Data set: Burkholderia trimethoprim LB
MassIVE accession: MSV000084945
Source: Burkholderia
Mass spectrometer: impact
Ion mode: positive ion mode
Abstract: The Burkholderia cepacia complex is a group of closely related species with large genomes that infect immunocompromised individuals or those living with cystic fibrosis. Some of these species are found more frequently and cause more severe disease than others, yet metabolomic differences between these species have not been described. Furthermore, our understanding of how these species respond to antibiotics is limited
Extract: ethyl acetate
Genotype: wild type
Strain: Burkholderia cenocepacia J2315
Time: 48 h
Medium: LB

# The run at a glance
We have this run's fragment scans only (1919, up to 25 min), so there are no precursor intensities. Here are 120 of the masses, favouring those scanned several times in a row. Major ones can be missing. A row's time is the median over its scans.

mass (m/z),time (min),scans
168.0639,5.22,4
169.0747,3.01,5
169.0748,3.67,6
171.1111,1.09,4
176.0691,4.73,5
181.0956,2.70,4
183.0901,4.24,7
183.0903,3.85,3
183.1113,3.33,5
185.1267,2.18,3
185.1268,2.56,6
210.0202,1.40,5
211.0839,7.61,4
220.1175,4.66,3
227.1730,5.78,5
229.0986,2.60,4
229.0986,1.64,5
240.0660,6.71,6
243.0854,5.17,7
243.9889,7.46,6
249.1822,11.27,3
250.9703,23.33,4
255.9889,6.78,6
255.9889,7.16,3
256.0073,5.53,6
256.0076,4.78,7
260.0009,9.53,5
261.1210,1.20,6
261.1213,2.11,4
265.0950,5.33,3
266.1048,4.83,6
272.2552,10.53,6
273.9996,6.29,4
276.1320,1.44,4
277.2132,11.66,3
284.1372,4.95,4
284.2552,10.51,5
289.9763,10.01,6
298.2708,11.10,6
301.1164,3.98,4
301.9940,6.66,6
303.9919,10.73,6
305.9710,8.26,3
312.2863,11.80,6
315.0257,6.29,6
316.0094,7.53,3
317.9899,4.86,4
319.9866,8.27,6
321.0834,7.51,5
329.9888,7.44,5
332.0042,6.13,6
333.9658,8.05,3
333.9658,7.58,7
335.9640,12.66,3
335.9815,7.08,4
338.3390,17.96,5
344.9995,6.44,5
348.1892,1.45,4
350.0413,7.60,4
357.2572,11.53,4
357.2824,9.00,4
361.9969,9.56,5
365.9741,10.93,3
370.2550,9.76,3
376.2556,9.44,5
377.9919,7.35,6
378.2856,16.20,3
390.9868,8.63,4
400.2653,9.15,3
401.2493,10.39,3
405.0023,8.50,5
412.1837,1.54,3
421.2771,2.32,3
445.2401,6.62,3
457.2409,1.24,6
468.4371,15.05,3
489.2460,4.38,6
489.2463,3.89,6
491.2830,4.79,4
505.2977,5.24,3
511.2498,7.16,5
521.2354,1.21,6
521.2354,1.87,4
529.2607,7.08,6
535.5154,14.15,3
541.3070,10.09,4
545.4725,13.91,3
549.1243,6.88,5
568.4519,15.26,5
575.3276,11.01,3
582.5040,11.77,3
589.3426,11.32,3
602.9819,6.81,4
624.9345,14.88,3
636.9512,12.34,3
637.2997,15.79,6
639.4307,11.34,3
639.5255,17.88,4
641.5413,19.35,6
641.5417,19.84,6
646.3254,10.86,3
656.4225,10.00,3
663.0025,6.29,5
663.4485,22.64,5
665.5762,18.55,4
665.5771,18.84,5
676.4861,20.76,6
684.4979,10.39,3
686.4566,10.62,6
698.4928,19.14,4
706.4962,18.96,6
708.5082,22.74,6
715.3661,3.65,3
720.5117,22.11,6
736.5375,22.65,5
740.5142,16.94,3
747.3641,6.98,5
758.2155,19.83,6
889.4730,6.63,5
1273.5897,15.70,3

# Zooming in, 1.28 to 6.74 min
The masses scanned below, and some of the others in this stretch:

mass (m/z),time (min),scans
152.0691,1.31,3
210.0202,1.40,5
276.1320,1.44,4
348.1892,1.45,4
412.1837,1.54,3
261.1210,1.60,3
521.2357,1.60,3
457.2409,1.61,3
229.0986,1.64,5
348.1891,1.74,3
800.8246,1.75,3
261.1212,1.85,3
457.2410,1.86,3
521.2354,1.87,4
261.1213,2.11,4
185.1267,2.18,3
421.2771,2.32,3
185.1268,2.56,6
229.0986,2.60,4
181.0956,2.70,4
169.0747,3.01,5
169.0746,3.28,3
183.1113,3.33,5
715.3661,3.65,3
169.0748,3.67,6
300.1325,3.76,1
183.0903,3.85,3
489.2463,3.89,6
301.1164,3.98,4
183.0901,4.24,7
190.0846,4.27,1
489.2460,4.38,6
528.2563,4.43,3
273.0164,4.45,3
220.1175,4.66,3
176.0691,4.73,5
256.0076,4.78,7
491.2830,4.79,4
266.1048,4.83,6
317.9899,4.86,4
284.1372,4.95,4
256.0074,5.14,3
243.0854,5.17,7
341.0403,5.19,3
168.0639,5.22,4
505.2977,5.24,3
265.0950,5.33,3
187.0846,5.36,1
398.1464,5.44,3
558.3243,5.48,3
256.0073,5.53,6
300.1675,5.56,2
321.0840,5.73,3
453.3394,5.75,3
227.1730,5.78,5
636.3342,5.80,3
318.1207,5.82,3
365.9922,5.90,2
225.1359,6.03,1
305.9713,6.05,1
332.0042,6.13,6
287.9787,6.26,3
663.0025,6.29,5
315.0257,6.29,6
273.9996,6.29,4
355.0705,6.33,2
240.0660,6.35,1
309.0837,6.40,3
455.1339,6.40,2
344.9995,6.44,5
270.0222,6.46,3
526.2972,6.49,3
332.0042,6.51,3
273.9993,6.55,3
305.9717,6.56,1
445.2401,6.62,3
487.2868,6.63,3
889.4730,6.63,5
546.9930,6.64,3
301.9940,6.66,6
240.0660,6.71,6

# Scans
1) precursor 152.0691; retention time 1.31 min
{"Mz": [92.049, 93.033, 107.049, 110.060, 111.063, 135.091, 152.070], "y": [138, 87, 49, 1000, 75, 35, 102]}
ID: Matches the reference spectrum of Acetaminophen. Formula C8H9NO2, ion [M+H]+, structure CC(=O)Nc1ccc(O)cc1. Ambiguous: 3-Acetamidophenol (CC(=O)Nc1cccc(O)c1) fits too.
Fragment ions:
152.070: precursor
110.060: C6H8NO+ (loss of C2H2O)
93.033: C6H5O+ (loss of C2H5NO)
92.049: C6H6N+ (loss of C2H4O2)

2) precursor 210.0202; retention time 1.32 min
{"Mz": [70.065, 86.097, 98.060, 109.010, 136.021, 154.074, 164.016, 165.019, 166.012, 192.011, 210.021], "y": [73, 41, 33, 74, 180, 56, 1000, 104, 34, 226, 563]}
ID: Ion C9H8NO3S+, likely [M+H]+ of C9H7NO3S; structure open.
Fragment ions:
210.021: precursor
192.011: C9H6NO2S+ (loss of H2O)
164.016: C8H6NOS+ (loss of CH2O2)
136.021: C7H6NS+ (loss of C2H2O3)
109.010: C6H5S+
Structure candidates for C9H7NO3S [M+H]+, most likely first:
2-(2-oxo-1,3-benzothiazol-3-yl)acetic acid, O=C(O)Cn1c(=O)sc2ccccc21, p=17%
2-(2-thiophen-2-yl-1,3-oxazol-4-yl)acetic acid, O=C(O)Cc1coc(-c2cccs2)n1, p=9%
something else, p=74%

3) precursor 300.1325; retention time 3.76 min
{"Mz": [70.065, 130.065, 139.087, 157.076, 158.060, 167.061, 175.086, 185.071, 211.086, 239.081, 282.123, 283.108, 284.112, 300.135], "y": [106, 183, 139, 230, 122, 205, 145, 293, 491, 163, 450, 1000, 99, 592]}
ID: Ion C16H18N3O3+, likely [M+H]+ of C16H17N3O3; structure open.
Fragment ions:
300.135: precursor
282.123: C16H16N3O2+ (loss of H2O)
239.081: C14H11N2O2+ (loss of C2H7NO)
211.086: C13H11N2O+ (loss of C3H7NO2)
185.071: C11H9N2O+
175.086: C10H11N2O+
167.061: C11H7N2+
158.060: C10H8NO+
157.076: C10H9N2+
139.087: C7H11N2O+
130.065: C9H8N+
70.065: C4H8N+
Structure candidates for C16H17N3O3 [M+H]+, most likely first:
O=C1C2CC3(O)c4ccccc4NC3N2C(=O)C2CCCN12, p=39%
something else, p=61%

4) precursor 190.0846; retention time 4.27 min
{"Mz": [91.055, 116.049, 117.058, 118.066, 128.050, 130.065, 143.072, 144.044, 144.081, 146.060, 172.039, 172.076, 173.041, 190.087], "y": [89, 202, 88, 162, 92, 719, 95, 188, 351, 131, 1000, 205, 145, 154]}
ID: Ion C11H12NO2+, likely [M+H]+ of C11H11NO2; structure open.
Fragment ions:
190.087: precursor
172.076: C11H10NO+ (loss of H2O)
146.060: C9H8NO+ (loss of C2H4O)
144.081: C10H10N+ (loss of CH2O2)
144.044: C9H6NO+ (loss of C2H6O)
130.065: C9H8N+ (loss of C2H4O2)
128.050: C9H6N+ (loss of C2H6O2)
116.049: C8H6N+ (loss of C3H6O2)
91.055: C7H7+ (loss of C4H5NO2)

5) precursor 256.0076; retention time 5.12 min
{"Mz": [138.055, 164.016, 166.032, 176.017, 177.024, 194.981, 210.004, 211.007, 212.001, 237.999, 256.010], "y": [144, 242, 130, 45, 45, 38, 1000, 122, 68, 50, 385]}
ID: Ion C10H10NO3S2+, likely [M+H]+ of C10H9NO3S2; structure open.
Fragment ions:
256.010: precursor
237.999: C10H8NO2S2+ (loss of H2O)
210.004: C9H8NOS2+ (loss of CH2O2)
176.017: C9H6NOS+ (loss of CH4O2S)
166.032: C8H8NOS+ (loss of C2H2O2S)
164.016: C8H6NOS+ (loss of C2H4O2S)
138.055: C7H8NO2+
Structure candidates for C10H9NO3S2 [M+H]+, most likely first:
2-[(6-methoxy-1,3-benzothiazol-2-yl)sulfanyl]acetic acid, COc1ccc2nc(SCC(=O)O)sc2c1, p=46%
2-[(5-methoxy-1,3-benzothiazol-2-yl)sulfanyl]acetic acid, COc1ccc2sc(SCC(=O)O)nc2c1, p=10%
something else, p=44%

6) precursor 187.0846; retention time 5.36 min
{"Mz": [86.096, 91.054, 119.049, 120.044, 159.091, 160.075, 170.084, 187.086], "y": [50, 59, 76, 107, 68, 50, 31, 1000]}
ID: Ion C11H11N2O+, likely [M+H]+ of C11H10N2O; structure open.
Fragment ions:
187.086: precursor
170.084: C11H10N2+•
160.075: C10H10NO+ (loss of HCN)
159.091: C10H11N2+ (loss of CO)
120.044: C7H6NO+ (loss of C4H5N)
119.049: C8H7O+ (loss of C3H4N2)
91.054: C7H7+ (loss of C4H4N2O)
Structure candidates for C11H10N2O [M+H]+, most likely first:
4-(2-methylpyrimidin-4-yl)phenol, Cc1nccc(-c2ccc(O)cc2)n1, p=6%
2-(6-methylpyrimidin-4-yl)phenol, Cc1cc(-c2ccccc2O)ncn1, p=5%
Cc1cnc(-c2ccc(O)cc2)cn1 (in silico), p=3%
something else, p=86%

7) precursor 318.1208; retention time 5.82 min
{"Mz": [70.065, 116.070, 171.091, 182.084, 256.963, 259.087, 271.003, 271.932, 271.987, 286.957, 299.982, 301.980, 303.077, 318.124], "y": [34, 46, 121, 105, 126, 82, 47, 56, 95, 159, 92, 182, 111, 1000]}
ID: Ion formula probably C19H16N3O2+. A better scan would help confirm this.

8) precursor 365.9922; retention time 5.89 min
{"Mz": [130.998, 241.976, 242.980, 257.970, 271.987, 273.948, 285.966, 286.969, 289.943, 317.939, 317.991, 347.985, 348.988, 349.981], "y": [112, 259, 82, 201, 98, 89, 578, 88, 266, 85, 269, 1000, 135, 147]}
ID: Reads as inorganic or metal-containing ion.

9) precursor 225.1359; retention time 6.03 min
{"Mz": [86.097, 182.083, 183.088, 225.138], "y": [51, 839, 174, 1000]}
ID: Ion C15H17N2+, likely [M+H]+ of C15H16N2; structure open.
Fragment ions:
225.138: precursor
182.083: C12H10N2+•
86.097: C5H12N+

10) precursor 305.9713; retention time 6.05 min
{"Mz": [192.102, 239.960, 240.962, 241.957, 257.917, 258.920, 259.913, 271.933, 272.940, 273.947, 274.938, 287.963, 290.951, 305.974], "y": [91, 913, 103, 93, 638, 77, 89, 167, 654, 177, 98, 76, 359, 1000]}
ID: Reads as inorganic or metal-containing ion.

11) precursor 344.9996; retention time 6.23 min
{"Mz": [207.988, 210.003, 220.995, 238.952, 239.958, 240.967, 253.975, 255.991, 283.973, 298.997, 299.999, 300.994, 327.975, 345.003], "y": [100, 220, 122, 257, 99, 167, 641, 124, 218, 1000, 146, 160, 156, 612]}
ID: Losses from the precursor: NH3 to 327.975, CH2O2 to 298.997. No formula scored well. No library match.

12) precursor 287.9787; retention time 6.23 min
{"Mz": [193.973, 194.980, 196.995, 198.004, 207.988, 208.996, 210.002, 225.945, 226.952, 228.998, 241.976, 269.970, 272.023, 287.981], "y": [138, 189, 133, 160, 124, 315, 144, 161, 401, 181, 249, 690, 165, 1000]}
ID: Losses from the precursor: H2O to 269.970, CH2O2 to 241.976. No formula scored well. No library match.

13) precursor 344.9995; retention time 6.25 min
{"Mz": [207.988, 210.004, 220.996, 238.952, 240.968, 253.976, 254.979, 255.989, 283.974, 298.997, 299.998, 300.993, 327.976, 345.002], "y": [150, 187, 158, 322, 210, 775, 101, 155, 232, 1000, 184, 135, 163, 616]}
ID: Losses from the precursor: NH3 to 327.976, CH2O2 to 298.997. Candidate ion formulas, none certain: C13H11Cl2N2O5+ 0.26; C12H11ClN2O6P+ 0.16. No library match.

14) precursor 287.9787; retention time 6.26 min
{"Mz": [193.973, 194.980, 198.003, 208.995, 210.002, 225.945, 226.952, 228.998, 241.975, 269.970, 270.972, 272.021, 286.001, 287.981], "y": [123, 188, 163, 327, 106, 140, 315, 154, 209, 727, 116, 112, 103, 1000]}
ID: Losses from the precursor: H2O to 269.970, CH2O2 to 241.975. No formula scored well. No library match.

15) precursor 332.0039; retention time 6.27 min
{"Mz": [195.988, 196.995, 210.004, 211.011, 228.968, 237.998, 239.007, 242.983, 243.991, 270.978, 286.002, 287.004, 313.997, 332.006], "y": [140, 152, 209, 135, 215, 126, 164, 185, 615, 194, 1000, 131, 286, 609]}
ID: Losses from the precursor: CH2O2 to 286.002. Candidate ion formulas, none certain: C11H10NO9S+ 0.51. Top candidate: [M+H]+ of C11H9NO9S. Assuming C11H10NO9S+: peaks explained: 313.997 C11H8NO8S+, 286.002 C10H8NO7S+, 243.991 C8H6NO6S+. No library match.

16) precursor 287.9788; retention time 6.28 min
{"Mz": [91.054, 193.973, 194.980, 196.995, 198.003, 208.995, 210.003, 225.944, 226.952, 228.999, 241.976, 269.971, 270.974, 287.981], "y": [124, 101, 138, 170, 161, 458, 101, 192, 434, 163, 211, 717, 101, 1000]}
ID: Losses from the precursor: H2O to 269.971, CH2O2 to 241.976. No formula scored well. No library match.

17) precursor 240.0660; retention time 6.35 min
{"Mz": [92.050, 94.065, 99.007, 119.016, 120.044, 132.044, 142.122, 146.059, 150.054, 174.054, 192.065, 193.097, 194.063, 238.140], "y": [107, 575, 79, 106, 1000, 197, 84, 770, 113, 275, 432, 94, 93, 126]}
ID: [M+H]+ of C11H13NO3S; best candidate, uncertain: Thiobutacin, CSC(CC(=O)c1ccccc1N)C(=O)O.
Fragment ions:
194.063: C10H12NOS+ (loss of CH2O2)
192.065: C10H10NO3+ (loss of CH4S)
174.054: C10H8NO2+
150.054: C8H8NO2+ (loss of C3H6OS)
146.059: C9H8NO+ (loss of C2H6O2S)
132.044: C8H6NO+
120.044: C7H6NO+
119.016: C4H7O2S+
99.007: C4H3O3+
94.065: C6H8N+
92.050: C6H6N+
Structure candidates for C11H13NO3S [M+H]+, most likely first:
Thiobutacin, CSC(CC(=O)c1ccccc1N)C(=O)O, p=69%
4-anilino-2-methylsulfanyl-4-oxobutanoic acid, CSC(CC(=O)Nc1ccccc1)C(=O)O, p=6%
something else, p=25%

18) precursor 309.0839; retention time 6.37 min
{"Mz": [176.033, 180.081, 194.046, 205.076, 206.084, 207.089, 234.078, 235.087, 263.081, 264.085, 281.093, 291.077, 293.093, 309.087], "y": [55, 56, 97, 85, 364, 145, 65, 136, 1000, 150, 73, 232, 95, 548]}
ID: Likely Flazin, O=C(O)c1cc2c([nH]c3ccccc32)c(-c2ccc(CO)o2)n1 (C17H12N2O4, [M+H]+).
Fragment ions:
309.087: precursor
291.077: C17H11N2O3+ (loss of H2O)
263.081: C16H11N2O2+ (loss of CH2O2)
235.087: C15H11N2O+ (loss of C2H2O3)
206.084: C14H10N2+•
205.076: C14H9N2+
180.081: C13H10N+
Structure candidates for C17H12N2O4 [M+H]+, most likely first:
Flazin, O=C(O)c1cc2c([nH]c3ccccc32)c(-c2ccc(CO)o2)n1, p=80%
something else, p=20%

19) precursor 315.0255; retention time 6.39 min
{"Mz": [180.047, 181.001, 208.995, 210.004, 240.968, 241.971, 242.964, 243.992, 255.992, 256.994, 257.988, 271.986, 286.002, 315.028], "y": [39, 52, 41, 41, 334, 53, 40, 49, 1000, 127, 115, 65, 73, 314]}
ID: Ion formula probably C12H15N2O2S3+. This ion alone may not settle the call.
Fragment ions:
315.028: precursor
286.002: C11H12NO2S3+ (loss of CH3N)
271.986: C10H10NO2S3+ (loss of C2H5N)
255.992: C10H10NOS3+ (loss of C2H5NO)
243.992: C9H10NOS3+ (loss of C3H5NO)
240.968: C9H7NOS3+•
210.004: C9H8NOS2+

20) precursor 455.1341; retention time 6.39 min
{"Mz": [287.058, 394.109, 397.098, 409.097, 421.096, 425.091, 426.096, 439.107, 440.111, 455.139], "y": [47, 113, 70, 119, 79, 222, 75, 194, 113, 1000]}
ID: Candidate ion formulas, none certain: C22H23N4O5S+ 0.22; C17H27O14+ 0.17. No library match.

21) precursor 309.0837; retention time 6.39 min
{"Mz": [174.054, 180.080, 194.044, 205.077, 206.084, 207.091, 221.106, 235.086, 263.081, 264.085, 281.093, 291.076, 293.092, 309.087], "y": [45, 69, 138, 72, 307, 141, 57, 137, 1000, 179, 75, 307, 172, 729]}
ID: Likely Flazin, O=C(O)c1cc2c([nH]c3ccccc32)c(-c2ccc(CO)o2)n1 (C17H12N2O4, [M+H]+).
Fragment ions:
309.087: precursor
291.076: C17H11N2O3+ (loss of H2O)
263.081: C16H11N2O2+ (loss of CH2O2)
235.086: C15H11N2O+ (loss of C2H2O3)
221.106: C15H13N2+ (loss of C2O4)
207.091: C14H11N2+
206.084: C14H10N2+•
194.044: C9H8NO4+
180.080: C13H10N+
174.054: C10H8NO2+
Structure candidates for C17H12N2O4 [M+H]+, most likely first:
Flazin, O=C(O)c1cc2c([nH]c3ccccc32)c(-c2ccc(CO)o2)n1, p=79%
something else, p=21%

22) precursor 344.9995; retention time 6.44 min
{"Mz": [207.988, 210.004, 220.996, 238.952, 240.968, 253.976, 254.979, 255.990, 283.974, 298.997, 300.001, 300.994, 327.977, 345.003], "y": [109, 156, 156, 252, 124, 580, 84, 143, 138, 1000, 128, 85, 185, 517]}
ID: Losses from the precursor: CH2O2 to 298.997. Candidate ion formulas, none certain: C13H11Cl2N2O5+ 0.15. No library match.

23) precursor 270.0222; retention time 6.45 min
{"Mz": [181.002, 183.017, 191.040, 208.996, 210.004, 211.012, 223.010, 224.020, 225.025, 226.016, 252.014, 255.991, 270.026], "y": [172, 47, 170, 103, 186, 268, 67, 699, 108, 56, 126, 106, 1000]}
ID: Losses from the precursor: H2O to 252.014, C2H4O2 to 210.004. Candidate ion formulas, none certain: C11H12NO3S2+ 0.76. Top candidate: [M+H]+ of C11H11NO3S2. Assuming C11H12NO3S2+: peaks explained: 252.014 C11H10NO2S2+, 224.020 C10H10NOS2+, 210.004 C9H8NOS2+. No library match.

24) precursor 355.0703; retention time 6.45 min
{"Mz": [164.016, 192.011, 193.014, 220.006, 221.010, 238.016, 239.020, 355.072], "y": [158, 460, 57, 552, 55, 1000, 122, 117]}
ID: Ion formula probably C22H7N6+. Possibly formed in the source.

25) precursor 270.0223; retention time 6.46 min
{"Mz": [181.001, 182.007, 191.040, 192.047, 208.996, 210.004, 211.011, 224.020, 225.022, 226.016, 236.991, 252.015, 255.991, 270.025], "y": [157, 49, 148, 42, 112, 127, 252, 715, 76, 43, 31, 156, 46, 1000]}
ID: Losses from the precursor: CH2O2 to 224.020, C2H4O2 to 210.004. Candidate ion formulas, none certain: C11H12NO3S2+ 0.80. Top candidate: [M+H]+ of C11H11NO3S2. Assuming C11H12NO3S2+: assigned product ions: 252.015 C11H10NO2S2+, 224.020 C10H10NOS2+, 210.004 C9H8NOS2+, 192.047 C10H10NOS+. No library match.

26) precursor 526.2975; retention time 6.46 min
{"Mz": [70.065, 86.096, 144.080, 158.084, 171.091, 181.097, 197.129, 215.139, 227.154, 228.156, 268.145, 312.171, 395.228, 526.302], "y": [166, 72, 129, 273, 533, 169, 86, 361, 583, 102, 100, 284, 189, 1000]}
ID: Ion formula probably C28H40N5O5+.
Fragment ions:
526.302: precursor
395.228: C19H31N4O5+
268.145: C18H20O2+•
227.154: C15H19N2+
215.139: C10H19N2O3+
197.129: C10H17N2O2+
181.097: C9H13N2O2+
171.091: C11H11N2+
158.084: C10H10N2+•
144.080: C10H10N+
86.096: C5H12N+
70.065: C4H8N+
Structure candidates for C28H39N5O5 [M+H]+, most likely first:
CC(C)CC1NC(C(=O)NCC(=O)N2CCCC2C(=O)NC(C(=O)O)C(C)C)Cc2c[nH]c3cccc1c23 (in silico), p=11%
something else, p=89%

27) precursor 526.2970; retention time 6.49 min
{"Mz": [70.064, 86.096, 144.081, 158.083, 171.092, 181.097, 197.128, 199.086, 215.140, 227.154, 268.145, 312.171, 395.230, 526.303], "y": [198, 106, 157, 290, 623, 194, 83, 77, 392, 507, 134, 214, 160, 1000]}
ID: Ion formula probably C28H40N5O5+.
Fragment ions:
526.303: precursor
227.154: C15H19N2+
199.086: C12H11N2O+
197.128: C10H17N2O2+
181.097: C9H13N2O2+
171.092: C11H11N2+
158.083: C10H10N2+•
144.081: C10H10N+
86.096: C5H12N+
70.064: C4H8N+
Structure candidates for C28H39N5O5 [M+H]+, most likely first:
CC(C)CC1NC(C(=O)NCC(=O)N2CCCC2C(=O)NC(C(=O)O)C(C)C)Cc2c[nH]c3cccc1c23 (in silico), p=11%
something else, p=89%

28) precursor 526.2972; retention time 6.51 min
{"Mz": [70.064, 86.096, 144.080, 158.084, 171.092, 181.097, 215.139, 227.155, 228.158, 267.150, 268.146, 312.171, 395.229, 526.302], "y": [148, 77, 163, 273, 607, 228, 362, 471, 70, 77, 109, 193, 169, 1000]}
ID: Ion formula probably C28H40N5O5+.
Fragment ions:
526.302: precursor
395.229: C19H31N4O5+
312.171: C18H22N3O2+
268.146: C18H20O2+•
215.139: C10H19N2O3+
181.097: C9H13N2O2+
171.092: C11H11N2+
158.084: C10H10N2+•
144.080: C10H10N+
86.096: C5H12N+
70.064: C4H8N+
Structure candidates for C28H39N5O5 [M+H]+, most likely first:
CC(C)CC1NC(C(=O)NCC(=O)N2CCCC2C(=O)NC(C(=O)O)C(C)C)Cc2c[nH]c3cccc1c23 (in silico), p=11%
something else, p=89%

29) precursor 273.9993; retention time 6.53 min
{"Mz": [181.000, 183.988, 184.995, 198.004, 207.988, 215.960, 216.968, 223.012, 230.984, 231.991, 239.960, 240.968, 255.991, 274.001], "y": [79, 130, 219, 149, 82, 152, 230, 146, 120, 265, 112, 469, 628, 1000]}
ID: Likely 7-hydroxy-5,8-bis(methylsulanyl)-4H-1,4-benzothiazin-3-one, CSc1cc(O)c(SC)c2c1NC(=O)CS2 (C10H11NO2S3, [M+H]+).
Fragment ions:
274.001: precursor
255.991: C10H10NOS3+ (loss of H2O)
240.968: C9H7NOS3+•
239.960: C9H6NOS3+
231.991: C8H10NOS3+ (loss of C2H2O)
230.984: C8H9NOS3+•
223.012: C10H9NOS2+•
216.968: C7H7NOS3+•
215.960: C7H6NOS3+ (loss of C3H6O)
207.988: C9H6NOS2+
198.004: C8H8NOS2+ (loss of C2H4OS)
184.995: C7H7NOS2+•
183.988: C7H6NOS2+ (loss of C3H6OS)
181.000: C8H7NS2+•
Structure candidates for C10H11NO2S3 [M+H]+, most likely first:
7-hydroxy-5,8-bis(methylsulanyl)-4H-1,4-benzothiazin-3-one, CSc1cc(O)c(SC)c2c1NC(=O)CS2, p=84%
something else, p=16%

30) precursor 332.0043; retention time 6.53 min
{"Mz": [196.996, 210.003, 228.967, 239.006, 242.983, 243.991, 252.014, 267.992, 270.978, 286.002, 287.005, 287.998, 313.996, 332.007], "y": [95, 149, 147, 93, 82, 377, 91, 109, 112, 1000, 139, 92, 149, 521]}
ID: Losses from the precursor: H2O to 313.996, CH2O2 to 286.002. No formula scored well. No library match.

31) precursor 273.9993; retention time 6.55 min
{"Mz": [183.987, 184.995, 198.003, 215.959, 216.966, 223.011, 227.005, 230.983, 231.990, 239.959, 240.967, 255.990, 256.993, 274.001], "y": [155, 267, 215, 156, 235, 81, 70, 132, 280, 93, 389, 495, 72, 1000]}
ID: Ion formula C10H12NO2S3+; adduct and structure open.

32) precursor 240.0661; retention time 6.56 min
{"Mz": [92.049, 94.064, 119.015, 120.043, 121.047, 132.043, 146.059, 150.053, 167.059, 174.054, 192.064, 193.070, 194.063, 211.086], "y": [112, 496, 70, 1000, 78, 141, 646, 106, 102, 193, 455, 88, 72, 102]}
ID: Ion formula probably C11H14NO3S+. This ion alone may not settle the call.
Fragment ions:
194.063: C10H12NOS+ (loss of CH2O2)
192.064: C10H10NO3+ (loss of CH4S)
174.054: C10H8NO2+
146.059: C9H8NO+ (loss of C2H6O2S)
120.043: C7H6NO+
119.015: C4H7O2S+
94.064: C6H8N+
92.049: C6H6N+

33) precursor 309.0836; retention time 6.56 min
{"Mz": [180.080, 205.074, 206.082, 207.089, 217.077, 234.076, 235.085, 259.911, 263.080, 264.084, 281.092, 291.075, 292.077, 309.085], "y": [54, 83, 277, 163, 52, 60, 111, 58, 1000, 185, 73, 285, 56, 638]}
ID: Ion C17H13N2O4+, likely [M+H]+ of C17H12N2O4; structure open.
Fragment ions:
309.085: precursor
291.075: C17H11N2O3+ (loss of H2O)
281.092: C16H13N2O3+ (loss of CO)
263.080: C16H11N2O2+ (loss of CH2O2)
235.085: C15H11N2O+ (loss of C2H2O3)
180.080: C13H10N+
Structure candidates for C17H12N2O4 [M+H]+, most likely first:
Flazin, O=C(O)c1cc2c([nH]c3ccccc32)c(-c2ccc(CO)o2)n1, p=47%
Chaetominedione, O=c1[nH]c(=O)c(-c2ccc(CO)o2)c2[nH]c3ccccc3cc1-2, p=10%
O=C1c2ccncc2-c2[nH]c(=O)c3cc(CO)c(CO)cc3c21, p=7%
O=C1c2ncccc2-c2[nH]c(=O)c3cc(CO)c(CO)cc3c21, p=5%
something else, p=31%

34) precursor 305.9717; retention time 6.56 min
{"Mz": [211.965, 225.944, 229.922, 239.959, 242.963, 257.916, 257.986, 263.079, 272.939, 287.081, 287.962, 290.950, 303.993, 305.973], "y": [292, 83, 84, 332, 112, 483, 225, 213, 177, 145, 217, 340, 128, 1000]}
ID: Reads as inorganic or metal-containing ion.

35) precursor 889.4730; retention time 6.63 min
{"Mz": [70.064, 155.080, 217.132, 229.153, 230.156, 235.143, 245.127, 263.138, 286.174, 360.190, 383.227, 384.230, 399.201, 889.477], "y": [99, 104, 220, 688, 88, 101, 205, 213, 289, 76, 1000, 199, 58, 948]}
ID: [M+H]+ of C46H64N8O10; a weak lead is CCC(C)C(NC(=O)C1CCCN1C(=O)CNC(=O)C1CCCN1C(=O)C(Cc1ccccc1)NC(=O)C1CCCN1C(=O)C(Cc1ccc(O)cc1)NC(=O)C(N)C(C)C)C(=O)O or something close to it. Likely class: Carboxylic acids and derivatives.
Fragment ions:
889.477: precursor
263.138: C14H19N2O3+
245.127: C12H15N5O+•
235.143: C13H19N2O2+
217.132: C13H17N2O+
155.080: C7H11N2O2+
70.064: C4H8N+
Structure candidates for C46H64N8O10 [M+H]+, most likely first:
CCC(C)C(NC(=O)C1CCCN1C(=O)CNC(=O)C1CCCN1C(=O)C(Cc1ccccc1)NC(=O)C1CCCN1C(=O)C(Cc1ccc(O)cc1)NC(=O)C(N)C(C)C)C(=O)O, p=38%
something else, p=62%

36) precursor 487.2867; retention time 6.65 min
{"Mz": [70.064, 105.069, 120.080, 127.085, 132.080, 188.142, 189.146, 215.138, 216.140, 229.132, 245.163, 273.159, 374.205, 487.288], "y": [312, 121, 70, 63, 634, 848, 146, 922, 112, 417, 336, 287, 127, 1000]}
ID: Ion C26H39N4O5+, likely [M+H]+ of C26H38N4O5; structure open.
Fragment ions:
487.288: precursor
374.205: C20H28N3O4+
273.159: C16H21N2O2+
245.163: C15H21N2O+
229.132: C14H17N2O+
215.138: C10H19N2O3+
132.080: C9H10N+
120.080: C8H10N+
105.069: C8H9+
70.064: C4H8N+

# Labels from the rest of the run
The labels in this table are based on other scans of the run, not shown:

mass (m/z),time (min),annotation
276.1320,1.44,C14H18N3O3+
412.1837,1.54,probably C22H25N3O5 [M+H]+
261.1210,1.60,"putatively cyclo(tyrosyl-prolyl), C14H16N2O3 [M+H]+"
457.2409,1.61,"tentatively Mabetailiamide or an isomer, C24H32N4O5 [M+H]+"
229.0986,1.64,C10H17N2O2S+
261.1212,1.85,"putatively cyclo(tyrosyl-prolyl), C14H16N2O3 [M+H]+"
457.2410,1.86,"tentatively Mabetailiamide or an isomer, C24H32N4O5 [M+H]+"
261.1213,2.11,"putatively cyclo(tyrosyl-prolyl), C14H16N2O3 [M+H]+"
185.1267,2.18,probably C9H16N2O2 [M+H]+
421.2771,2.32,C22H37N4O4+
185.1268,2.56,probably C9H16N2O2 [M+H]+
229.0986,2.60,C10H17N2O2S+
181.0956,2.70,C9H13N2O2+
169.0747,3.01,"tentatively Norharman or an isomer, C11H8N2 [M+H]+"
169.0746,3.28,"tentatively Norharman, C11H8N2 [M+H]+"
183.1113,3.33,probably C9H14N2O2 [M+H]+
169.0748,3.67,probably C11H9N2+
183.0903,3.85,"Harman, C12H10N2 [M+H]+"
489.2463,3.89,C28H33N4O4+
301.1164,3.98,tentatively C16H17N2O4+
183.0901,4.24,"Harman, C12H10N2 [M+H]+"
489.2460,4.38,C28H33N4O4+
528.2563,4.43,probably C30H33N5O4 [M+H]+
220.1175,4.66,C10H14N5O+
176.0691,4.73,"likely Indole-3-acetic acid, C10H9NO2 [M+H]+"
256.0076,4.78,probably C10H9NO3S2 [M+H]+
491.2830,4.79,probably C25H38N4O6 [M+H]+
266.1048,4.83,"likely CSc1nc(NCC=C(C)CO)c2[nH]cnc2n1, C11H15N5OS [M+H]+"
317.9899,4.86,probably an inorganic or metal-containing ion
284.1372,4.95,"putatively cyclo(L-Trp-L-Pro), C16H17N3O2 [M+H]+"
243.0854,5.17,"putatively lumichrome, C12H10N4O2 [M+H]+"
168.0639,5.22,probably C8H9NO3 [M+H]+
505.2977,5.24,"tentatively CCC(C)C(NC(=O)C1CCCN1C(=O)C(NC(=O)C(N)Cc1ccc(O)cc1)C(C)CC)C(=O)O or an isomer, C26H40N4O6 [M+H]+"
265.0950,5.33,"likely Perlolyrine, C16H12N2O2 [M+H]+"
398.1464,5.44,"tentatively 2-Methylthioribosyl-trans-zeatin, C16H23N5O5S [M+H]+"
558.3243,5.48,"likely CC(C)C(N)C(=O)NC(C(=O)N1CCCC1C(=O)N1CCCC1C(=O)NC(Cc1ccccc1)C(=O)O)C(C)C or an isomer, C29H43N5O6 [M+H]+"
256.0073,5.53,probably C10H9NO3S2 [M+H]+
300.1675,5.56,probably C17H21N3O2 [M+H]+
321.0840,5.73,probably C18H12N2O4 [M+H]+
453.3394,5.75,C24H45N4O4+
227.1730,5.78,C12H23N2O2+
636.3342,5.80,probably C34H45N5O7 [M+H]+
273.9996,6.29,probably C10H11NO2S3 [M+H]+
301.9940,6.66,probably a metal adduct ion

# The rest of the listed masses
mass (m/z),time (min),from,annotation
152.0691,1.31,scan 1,"putatively Acetaminophen or an isomer, C8H9NO2 [M+H]+"
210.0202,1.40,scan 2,probably C9H7NO3S [M+H]+
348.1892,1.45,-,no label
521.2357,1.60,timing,probably [2M+H]+ of the molecule that gives 261.1210 (putatively cyclo(tyrosyl-prolyl))
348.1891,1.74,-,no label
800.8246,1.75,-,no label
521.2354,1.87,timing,probably [2M+H]+ of the molecule that gives 261.1212 (putatively cyclo(tyrosyl-prolyl))
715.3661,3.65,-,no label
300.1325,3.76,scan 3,probably C16H17N3O3 [M+H]+
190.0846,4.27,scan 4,probably C11H11NO2 [M+H]+
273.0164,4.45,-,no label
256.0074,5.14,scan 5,probably C10H9NO3S2 [M+H]+
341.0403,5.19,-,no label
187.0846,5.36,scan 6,probably C11H10N2O [M+H]+
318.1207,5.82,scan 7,tentatively C19H16N3O2+
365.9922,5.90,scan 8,probably an inorganic or metal-containing ion
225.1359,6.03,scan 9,probably C15H16N2 [M+H]+
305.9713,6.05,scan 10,probably an inorganic or metal-containing ion
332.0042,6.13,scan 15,no label
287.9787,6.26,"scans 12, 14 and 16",no label
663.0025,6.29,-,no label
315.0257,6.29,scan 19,tentatively C12H15N2O2S3+
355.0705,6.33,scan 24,tentatively C22H7N6+
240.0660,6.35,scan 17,"tentatively Thiobutacin, C11H13NO3S [M+H]+"
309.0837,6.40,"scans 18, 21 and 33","likely Flazin, C17H12N2O4 [M+H]+"
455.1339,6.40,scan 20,no label
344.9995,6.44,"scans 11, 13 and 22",no label
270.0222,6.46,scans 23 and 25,no label
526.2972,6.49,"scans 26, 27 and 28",tentatively C28H40N5O5+
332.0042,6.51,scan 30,no label
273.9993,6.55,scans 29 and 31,"likely 7-hydroxy-5,8-bis(methylsulanyl)-4H-1,4-benzothiazin-3-one, C10H11NO2S3 [M+H]+"
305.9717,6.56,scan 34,probably an inorganic or metal-containing ion
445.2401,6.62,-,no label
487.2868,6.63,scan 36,probably C26H38N4O5 [M+H]+
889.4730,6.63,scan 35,"tentatively CCC(C)C(NC(=O)C1CCCN1C(=O)CNC(=O)C1CCCN1C(=O)C(Cc1ccccc1)NC(=O)C1CCCN1C(=O)C(Cc1ccc(O)cc1)NC(=O)C(N)C(C)C)C(=O)O or an isomer, C46H64N8O10 [M+H]+"
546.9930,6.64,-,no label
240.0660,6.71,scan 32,tentatively C11H14NO3S+

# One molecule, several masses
- At 1.60 min, 2 masses probably come from one molecule, putatively cyclo(tyrosyl-prolyl) (C14H16N2O3): 261.1210 [M+H]+ and 521.2357 [2M+H]+.
- At 1.85 min, 2 masses probably come from one molecule, putatively cyclo(tyrosyl-prolyl) (C14H16N2O3): 261.1212 [M+H]+ and 521.2354 [2M+H]+.